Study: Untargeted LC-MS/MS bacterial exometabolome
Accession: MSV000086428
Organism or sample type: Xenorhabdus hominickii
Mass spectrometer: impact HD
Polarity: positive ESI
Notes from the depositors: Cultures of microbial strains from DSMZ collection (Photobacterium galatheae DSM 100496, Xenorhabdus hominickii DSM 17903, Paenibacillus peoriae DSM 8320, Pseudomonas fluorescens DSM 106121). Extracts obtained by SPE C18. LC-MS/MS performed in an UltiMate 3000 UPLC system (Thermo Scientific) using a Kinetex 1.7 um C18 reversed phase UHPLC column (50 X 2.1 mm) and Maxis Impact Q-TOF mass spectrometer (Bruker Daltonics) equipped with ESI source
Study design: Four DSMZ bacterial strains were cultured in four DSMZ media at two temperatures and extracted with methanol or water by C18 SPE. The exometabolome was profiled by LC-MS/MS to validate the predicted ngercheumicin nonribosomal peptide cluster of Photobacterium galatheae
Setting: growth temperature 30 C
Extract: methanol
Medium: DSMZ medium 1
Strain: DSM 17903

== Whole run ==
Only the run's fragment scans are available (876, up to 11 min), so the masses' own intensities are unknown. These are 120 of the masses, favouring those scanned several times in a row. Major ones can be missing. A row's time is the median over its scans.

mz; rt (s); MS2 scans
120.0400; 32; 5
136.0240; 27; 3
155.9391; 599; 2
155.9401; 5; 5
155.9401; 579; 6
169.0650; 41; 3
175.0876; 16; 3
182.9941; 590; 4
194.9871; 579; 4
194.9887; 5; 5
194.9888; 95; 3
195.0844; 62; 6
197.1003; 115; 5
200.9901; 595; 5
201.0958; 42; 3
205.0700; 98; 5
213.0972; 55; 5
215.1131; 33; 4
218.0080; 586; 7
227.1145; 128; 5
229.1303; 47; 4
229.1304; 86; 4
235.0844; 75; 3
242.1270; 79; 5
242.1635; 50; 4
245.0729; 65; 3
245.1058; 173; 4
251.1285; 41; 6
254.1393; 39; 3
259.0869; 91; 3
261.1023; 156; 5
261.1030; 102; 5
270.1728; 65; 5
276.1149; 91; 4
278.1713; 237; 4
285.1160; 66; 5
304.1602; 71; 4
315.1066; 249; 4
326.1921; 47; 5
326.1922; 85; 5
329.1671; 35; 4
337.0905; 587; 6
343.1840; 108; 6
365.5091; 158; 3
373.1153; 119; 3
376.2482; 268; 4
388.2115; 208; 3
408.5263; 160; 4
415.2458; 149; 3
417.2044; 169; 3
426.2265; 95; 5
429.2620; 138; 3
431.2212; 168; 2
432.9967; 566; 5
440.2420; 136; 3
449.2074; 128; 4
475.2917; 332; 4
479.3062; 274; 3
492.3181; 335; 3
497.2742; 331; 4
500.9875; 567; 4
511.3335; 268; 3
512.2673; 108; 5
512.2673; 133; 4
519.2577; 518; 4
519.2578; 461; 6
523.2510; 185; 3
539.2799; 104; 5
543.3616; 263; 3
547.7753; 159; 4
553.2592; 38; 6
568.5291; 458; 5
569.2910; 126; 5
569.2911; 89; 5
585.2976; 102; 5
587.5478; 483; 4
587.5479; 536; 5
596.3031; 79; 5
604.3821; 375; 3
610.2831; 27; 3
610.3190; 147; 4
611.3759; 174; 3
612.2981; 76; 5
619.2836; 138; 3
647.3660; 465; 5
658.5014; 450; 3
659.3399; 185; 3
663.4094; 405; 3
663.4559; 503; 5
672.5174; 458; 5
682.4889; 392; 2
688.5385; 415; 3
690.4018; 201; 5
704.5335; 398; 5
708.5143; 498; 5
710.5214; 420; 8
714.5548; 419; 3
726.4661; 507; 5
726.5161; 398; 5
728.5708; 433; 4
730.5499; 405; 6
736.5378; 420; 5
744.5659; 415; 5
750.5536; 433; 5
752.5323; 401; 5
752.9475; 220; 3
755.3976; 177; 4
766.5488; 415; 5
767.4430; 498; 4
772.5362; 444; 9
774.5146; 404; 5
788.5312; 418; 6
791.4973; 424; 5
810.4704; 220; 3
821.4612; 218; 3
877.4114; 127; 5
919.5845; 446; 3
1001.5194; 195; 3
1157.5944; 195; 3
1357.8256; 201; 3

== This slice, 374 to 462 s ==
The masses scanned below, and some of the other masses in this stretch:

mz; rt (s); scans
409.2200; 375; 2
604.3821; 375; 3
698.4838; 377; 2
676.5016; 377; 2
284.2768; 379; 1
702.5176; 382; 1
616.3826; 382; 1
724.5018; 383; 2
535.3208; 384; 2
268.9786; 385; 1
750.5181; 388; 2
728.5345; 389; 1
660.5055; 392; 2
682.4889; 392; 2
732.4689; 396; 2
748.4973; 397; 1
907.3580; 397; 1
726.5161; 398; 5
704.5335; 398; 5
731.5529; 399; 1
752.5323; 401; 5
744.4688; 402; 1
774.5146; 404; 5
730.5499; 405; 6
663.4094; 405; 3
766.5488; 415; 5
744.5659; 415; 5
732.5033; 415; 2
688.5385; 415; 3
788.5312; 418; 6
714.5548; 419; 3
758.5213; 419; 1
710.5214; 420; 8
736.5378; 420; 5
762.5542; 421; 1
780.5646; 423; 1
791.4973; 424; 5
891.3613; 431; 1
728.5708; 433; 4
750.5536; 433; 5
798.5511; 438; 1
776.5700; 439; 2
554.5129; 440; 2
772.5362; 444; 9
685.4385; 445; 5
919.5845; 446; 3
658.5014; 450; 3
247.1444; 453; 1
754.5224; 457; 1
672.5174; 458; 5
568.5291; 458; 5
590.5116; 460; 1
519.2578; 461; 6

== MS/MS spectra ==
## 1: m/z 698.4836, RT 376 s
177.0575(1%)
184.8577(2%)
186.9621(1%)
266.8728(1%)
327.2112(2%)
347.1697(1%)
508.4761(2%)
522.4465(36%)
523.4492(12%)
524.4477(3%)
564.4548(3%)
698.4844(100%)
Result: Precursor loses C6H8O6 to 522.4465. Ranked ion formulas (unconfirmed): C38H68NO10+, score 0.13. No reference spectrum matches.

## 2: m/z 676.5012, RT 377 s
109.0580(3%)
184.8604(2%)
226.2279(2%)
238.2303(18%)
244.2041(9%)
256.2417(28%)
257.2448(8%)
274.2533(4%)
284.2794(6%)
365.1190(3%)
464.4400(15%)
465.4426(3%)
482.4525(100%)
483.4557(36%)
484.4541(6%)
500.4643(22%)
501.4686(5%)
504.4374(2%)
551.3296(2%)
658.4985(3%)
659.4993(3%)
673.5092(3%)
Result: Best ion formula, uncertain: C36H70NO10+. Estimated probability 0.61.
Annotated peaks: 500.4643 C30H62NO4+; 274.2533 C19H32N+

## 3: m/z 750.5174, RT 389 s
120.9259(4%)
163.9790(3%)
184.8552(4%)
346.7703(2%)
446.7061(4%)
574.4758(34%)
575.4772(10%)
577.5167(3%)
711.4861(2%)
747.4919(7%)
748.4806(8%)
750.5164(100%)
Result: Ranked ion formulas (unconfirmed): C42H72NO10+, score 0.17. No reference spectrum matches.

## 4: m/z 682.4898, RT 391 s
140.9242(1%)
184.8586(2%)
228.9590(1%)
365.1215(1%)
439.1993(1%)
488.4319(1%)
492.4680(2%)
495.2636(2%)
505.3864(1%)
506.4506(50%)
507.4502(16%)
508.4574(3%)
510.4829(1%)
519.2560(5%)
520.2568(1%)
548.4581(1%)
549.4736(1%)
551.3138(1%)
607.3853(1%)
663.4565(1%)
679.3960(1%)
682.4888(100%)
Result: Likely formula C36H69NO9 ([M+Na]+, ion C36H69NNaO9+). Estimated probability 0.75. Likely class: Sphingolipids. This ion alone may not settle the call.
Annotated peaks: 682.4888 C36H69NNaO9+ (precursor); 506.4506 C30H61NNaO3+

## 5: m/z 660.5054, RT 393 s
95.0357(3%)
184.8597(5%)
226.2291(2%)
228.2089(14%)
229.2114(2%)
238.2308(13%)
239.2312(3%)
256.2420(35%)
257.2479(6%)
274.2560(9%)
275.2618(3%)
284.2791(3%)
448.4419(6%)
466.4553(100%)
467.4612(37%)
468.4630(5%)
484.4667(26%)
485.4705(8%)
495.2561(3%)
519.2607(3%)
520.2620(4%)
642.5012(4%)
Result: Comes out with scan 4, and the two masses fit one molecule, C36H69NO9, as [M+Na]+ there and [M+H]+ here. So this ion is probably C36H70NO9+.

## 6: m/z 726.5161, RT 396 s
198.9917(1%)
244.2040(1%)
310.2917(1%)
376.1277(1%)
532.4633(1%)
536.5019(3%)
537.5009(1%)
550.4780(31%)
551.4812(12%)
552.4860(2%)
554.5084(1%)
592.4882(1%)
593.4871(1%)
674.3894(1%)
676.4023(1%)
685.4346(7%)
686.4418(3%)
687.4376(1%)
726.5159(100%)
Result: Likely formula C38H73NO10 ([M+Na]+, ion C38H73NNaO10+). Estimated probability 0.81. Likely class: Sphingolipids.
Annotated peaks: 726.5159 C38H73NNaO10+ (precursor); 550.4780 C32H65NNaO4+

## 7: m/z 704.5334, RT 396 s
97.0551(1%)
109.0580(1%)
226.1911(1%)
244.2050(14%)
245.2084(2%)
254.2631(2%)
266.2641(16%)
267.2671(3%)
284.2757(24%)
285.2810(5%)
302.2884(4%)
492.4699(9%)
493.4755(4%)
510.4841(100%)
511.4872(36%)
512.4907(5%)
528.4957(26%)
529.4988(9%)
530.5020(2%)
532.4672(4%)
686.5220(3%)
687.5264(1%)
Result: Elutes with scan 6, and together they fit one molecule, C38H73NO10, as [M+Na]+ there and [M+H]+ here. [M+H]+ of C38H73NO10; a weak lead is Alpha-Galactouronosylceramide II, CCCCCCCCCCCCCCCC(O)C(COC1OC(C(=O)O)C(O)C(O)C1O)NC(=O)C(O)CCCCCCCCCCCC or something close to it. Estimated probability 0.51. Likely class: Sphingolipids.
Annotated peaks: 528.4957 C32H66NO4+; 510.4841 C32H64NO3+; 244.2050 C17H26N+
Ranked candidates for C38H73NO10 [M+H]+: Alpha-Galactouronosylceramide II, CCCCCCCCCCCCCCCC(O)C(COC1OC(C(=O)O)C(O)C(O)C1O)NC(=O)C(O)CCCCCCCCCCCC, p=34%; CCCCCCCCCCCCCCC(O)C(O)C(COC1OC(C(=O)O)C(O)C(O)C1O)NC(=O)CCCCCCCCCCCCC (in silico), p=5%; not listed, p=61%

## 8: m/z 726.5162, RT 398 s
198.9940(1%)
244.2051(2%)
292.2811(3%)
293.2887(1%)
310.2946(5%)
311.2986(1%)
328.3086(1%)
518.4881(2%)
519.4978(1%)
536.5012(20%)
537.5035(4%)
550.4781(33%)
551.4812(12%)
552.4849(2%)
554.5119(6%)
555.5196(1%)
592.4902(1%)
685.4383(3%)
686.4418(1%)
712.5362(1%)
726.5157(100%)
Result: Comes out with scan 7, and the two masses fit one molecule, C38H73NO10, as [M+H]+ there and [M+Na]+ here. The ion is then C38H73NNaO10+.
Annotated peaks: 726.5157 C38H73NNaO10+ (precursor); 554.5119 C34H68NO4+; 550.4781 C32H65NNaO4+; 518.4881 C32H65NNaO2+
Ranked candidates for C38H73NO10 [M+Na]+: Alpha-Galactouronosylceramide II, CCCCCCCCCCCCCCCC(O)C(COC1OC(C(=O)O)C(O)C(O)C1O)NC(=O)C(O)CCCCCCCCCCCC, p=24%; CCCCCCCCCCCCCCC(O)C(O)C(COC1OC(C(=O)O)C(O)C(O)C1O)NC(=O)CCCCCCCCCCCCC (in silico), p=5%; not listed, p=71%

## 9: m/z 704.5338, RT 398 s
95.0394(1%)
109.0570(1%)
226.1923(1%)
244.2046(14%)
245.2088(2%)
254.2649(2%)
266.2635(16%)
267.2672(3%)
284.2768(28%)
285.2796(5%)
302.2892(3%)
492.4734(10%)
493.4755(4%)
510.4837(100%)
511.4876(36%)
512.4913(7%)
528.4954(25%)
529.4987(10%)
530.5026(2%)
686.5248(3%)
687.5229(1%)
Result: Elutes with scan 6, and together they fit one molecule, C38H73NO10, as [M+Na]+ there and [M+H]+ here. [M+H]+ of C38H73NO10; a weak lead is Alpha-Galactouronosylceramide II, CCCCCCCCCCCCCCCC(O)C(COC1OC(C(=O)O)C(O)C(O)C1O)NC(=O)C(O)CCCCCCCCCCCC or something close to it. Estimated probability 0.51. Likely class: Sphingolipids.
Annotated peaks: 528.4954 C32H66NO4+; 510.4837 C32H64NO3+; 492.4734 C32H62NO2+; 244.2046 C17H26N+
Ranked candidates for C38H73NO10 [M+H]+: Alpha-Galactouronosylceramide II, CCCCCCCCCCCCCCCC(O)C(COC1OC(C(=O)O)C(O)C(O)C1O)NC(=O)C(O)CCCCCCCCCCCC, p=34%; CCCCCCCCCCCCCCC(O)C(O)C(COC1OC(C(=O)O)C(O)C(O)C1O)NC(=O)CCCCCCCCCCCCC (in silico), p=5%; not listed, p=61%

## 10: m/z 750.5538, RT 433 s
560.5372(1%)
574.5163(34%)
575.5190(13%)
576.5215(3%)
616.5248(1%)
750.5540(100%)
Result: Precursor loses C6H8O6 to 574.5163. Ranked ion formulas (unconfirmed): C43H76NO9+, score 0.26. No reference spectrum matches.

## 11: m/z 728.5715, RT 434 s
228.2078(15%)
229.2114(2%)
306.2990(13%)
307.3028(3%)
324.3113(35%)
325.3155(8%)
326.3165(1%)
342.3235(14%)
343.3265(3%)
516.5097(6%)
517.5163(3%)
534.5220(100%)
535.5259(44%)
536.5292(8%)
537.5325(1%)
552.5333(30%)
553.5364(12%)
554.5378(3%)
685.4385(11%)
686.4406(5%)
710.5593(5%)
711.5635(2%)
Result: Best ion formula, uncertain: C41H78NO9+. Estimated probability 0.69. Likely class: Sphingolipids.
Annotated peaks: 710.5593 C41H76NO8+ (H2O lost); 552.5333 C35H70NO3+; 534.5220 C35H68NO2+; 516.5097 C35H66NO+

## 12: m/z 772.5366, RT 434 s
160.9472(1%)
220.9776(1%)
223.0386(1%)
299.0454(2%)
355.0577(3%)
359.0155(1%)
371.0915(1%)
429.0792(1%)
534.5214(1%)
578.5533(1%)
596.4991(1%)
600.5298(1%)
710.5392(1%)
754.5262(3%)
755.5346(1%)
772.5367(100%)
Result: Precursor loses H2O to 754.5262, C6H8O6 to 596.4991. No formula scored well. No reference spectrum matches.

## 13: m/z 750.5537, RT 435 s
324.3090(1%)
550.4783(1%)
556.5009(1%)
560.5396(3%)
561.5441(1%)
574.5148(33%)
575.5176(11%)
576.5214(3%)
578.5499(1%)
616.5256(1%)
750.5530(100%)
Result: Precursor loses C6H8O6 to 574.5148. Ranked ion formulas (unconfirmed): C43H76NO9+, score 0.29. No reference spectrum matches.

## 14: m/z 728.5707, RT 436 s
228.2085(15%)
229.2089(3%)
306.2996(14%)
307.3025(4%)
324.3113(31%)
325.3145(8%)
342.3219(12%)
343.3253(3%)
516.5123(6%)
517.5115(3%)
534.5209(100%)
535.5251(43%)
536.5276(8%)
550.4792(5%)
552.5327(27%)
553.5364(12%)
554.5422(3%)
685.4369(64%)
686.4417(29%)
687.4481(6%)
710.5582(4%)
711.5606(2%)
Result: Best ion formula, uncertain: C41H78NO9+. Estimated probability 0.69. Likely class: Sphingolipids.
Annotated peaks: 710.5582 C41H76NO8+ (H2O lost); 552.5327 C35H70NO3+; 550.4792 C34H64NO4+; 534.5209 C35H68NO2+; 516.5123 C35H66NO+

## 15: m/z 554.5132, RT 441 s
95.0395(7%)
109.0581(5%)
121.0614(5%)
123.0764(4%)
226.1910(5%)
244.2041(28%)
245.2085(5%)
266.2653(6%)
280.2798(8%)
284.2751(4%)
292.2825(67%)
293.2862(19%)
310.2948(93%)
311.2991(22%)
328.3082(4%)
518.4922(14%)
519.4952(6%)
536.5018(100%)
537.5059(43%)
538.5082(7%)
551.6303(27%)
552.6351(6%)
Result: Precursor loses H2O to 536.5018, 2 H2O to 518.4922. No formula scored well. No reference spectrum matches.

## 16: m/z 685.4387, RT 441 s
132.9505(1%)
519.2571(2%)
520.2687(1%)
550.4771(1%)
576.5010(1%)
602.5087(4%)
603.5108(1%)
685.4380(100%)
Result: Best ion formula, uncertain: C42H63NaO4P+. This ion alone may not settle the call.

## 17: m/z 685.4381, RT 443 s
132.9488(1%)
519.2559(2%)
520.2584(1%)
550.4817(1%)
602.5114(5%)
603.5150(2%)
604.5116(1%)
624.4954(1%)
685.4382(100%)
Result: The ion is C42H63NaO4P+. This ion alone may not settle the call.

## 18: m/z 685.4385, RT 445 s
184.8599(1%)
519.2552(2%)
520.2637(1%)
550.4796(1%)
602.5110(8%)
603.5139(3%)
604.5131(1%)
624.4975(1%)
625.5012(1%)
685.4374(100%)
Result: The ion is C42H63NaO4P+. This ion alone may not settle the call.

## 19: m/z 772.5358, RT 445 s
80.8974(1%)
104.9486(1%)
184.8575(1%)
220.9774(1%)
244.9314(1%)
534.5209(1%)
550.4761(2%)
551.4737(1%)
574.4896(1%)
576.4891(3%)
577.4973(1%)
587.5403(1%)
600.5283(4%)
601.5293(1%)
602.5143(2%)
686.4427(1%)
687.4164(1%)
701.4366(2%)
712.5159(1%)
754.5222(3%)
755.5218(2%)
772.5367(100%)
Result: Precursor loses H2O to 754.5222, C2H4O2 to 712.5159. No formula scored well. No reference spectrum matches.

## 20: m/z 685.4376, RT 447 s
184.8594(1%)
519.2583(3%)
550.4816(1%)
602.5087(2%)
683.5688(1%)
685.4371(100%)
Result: The ion is C42H63NaO4P+. This ion alone may not settle the call.

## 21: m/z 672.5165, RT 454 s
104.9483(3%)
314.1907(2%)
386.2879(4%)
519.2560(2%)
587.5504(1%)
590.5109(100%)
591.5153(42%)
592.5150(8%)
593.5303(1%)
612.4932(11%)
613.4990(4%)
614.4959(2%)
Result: Likely inorganic or metal-containing ion. Estimated probability 0.80.

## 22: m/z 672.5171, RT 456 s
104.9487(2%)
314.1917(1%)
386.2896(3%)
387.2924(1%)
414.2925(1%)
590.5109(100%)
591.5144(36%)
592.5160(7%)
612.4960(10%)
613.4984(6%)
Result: Likely inorganic or metal-containing ion. Estimated probability 0.80.

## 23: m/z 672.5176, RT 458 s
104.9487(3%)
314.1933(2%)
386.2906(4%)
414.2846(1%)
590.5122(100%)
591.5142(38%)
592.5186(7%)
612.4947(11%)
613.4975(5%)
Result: Likely inorganic or metal-containing ion. Estimated probability 0.80.

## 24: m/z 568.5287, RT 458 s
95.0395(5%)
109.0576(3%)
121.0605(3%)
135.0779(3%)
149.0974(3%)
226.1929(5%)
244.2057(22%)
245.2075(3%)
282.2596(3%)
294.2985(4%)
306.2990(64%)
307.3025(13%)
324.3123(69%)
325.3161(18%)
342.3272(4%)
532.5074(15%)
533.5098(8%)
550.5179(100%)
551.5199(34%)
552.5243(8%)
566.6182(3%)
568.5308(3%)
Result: Precursor loses H2O to 550.5179, 2 H2O to 532.5074. No formula scored well. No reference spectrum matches.

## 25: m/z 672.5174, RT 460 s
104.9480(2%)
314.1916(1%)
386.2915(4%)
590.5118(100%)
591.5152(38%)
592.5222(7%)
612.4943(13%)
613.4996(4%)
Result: Likely inorganic or metal-containing ion. Estimated probability 0.80.

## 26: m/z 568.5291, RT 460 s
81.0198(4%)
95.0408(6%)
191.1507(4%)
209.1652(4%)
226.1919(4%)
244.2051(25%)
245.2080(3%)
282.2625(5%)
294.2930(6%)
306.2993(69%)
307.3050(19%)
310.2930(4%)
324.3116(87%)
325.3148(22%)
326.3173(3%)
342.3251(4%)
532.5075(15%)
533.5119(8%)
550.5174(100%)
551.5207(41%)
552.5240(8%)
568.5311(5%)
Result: Precursor loses H2O to 550.5174, 2 H2O to 532.5075. No formula scored well. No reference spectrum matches.

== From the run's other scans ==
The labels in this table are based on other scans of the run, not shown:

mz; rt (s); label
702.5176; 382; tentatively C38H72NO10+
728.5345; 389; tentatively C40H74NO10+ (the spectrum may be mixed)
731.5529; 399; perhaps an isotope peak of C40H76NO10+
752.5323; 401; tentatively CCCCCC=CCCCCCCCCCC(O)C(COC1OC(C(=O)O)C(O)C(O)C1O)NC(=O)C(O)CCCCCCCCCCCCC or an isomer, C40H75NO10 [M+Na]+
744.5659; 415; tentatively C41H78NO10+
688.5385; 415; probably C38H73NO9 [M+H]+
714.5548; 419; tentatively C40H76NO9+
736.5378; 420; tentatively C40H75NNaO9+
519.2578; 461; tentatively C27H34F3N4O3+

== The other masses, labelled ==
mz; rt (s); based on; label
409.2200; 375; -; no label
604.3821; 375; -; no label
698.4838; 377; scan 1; no label
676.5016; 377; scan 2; tentatively C36H70NO10+
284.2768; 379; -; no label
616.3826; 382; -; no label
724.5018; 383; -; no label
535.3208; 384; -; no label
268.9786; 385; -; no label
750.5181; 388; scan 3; no label
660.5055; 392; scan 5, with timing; probably [M+H]+ of the molecule that gives 682.4889 (C36H69NO9)
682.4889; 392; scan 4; probably C36H69NO9 [M+Na]+
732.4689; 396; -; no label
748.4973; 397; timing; probably [M+2Na-H]+ of the molecule that gives 704.5335 (tentatively Alpha-Galactouronosylceramide II or an isomer)
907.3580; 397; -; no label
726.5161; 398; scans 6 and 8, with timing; probably [M+Na]+ of the molecule that gives 704.5335 (tentatively Alpha-Galactouronosylceramide II or an isomer)
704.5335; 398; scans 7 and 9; tentatively Alpha-Galactouronosylceramide II or an isomer, C38H73NO10 [M+H]+
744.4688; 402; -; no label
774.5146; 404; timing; probably [M+2Na-H]+ of the molecule that gives 752.5323 (C40H75NO10)
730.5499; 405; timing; probably [M+H]+ of the molecule that gives 752.5323 (C40H75NO10)
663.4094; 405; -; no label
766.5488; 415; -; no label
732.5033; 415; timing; probably [M+2Na-H]+ of the molecule that gives 688.5385 (C38H73NO9)
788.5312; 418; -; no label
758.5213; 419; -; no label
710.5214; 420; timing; probably [M+Na]+ of the molecule that gives 688.5385 (C38H73NO9)
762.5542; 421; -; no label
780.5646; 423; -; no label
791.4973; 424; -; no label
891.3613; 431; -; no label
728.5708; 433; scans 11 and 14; tentatively C41H78NO9+
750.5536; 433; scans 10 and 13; no label
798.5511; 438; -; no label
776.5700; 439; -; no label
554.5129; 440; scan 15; no label
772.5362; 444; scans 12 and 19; no label
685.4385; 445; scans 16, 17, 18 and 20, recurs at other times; tentatively C42H63NaO4P+ (perhaps background, or a peak's tail)
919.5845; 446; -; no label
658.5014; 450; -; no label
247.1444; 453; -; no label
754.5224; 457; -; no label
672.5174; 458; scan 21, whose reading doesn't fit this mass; no label
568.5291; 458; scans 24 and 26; no label
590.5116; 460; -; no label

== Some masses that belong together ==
- At 392 s, 2 masses probably come from one molecule, C36H69NO9: 682.4889 [M+Na]+ and 660.5055 [M+H]+.
- At 398 s, 3 masses probably come from one molecule, tentatively Alpha-Galactouronosylceramide II or an isomer (C38H73NO10): 704.5335 [M+H]+, 726.5161 [M+Na]+ and 748.4973 [M+2Na-H]+.
- At 401 s, 3 masses probably come from one molecule, tentatively CCCCCC=CCCCCCCCCCC(O)C(COC1OC(C(=O)O)C(O)C(O)C1O)NC(=O)C(O)CCCCCCCCCCCCC or an isomer (C40H75NO10): 752.5323 [M+Na]+, 730.5499 [M+H]+ and 774.5146 [M+2Na-H]+.
- At 415 s, 3 masses probably come from one molecule, C38H73NO9: 688.5385 [M+H]+, 710.5214 [M+Na]+ and 732.5033 [M+2Na-H]+.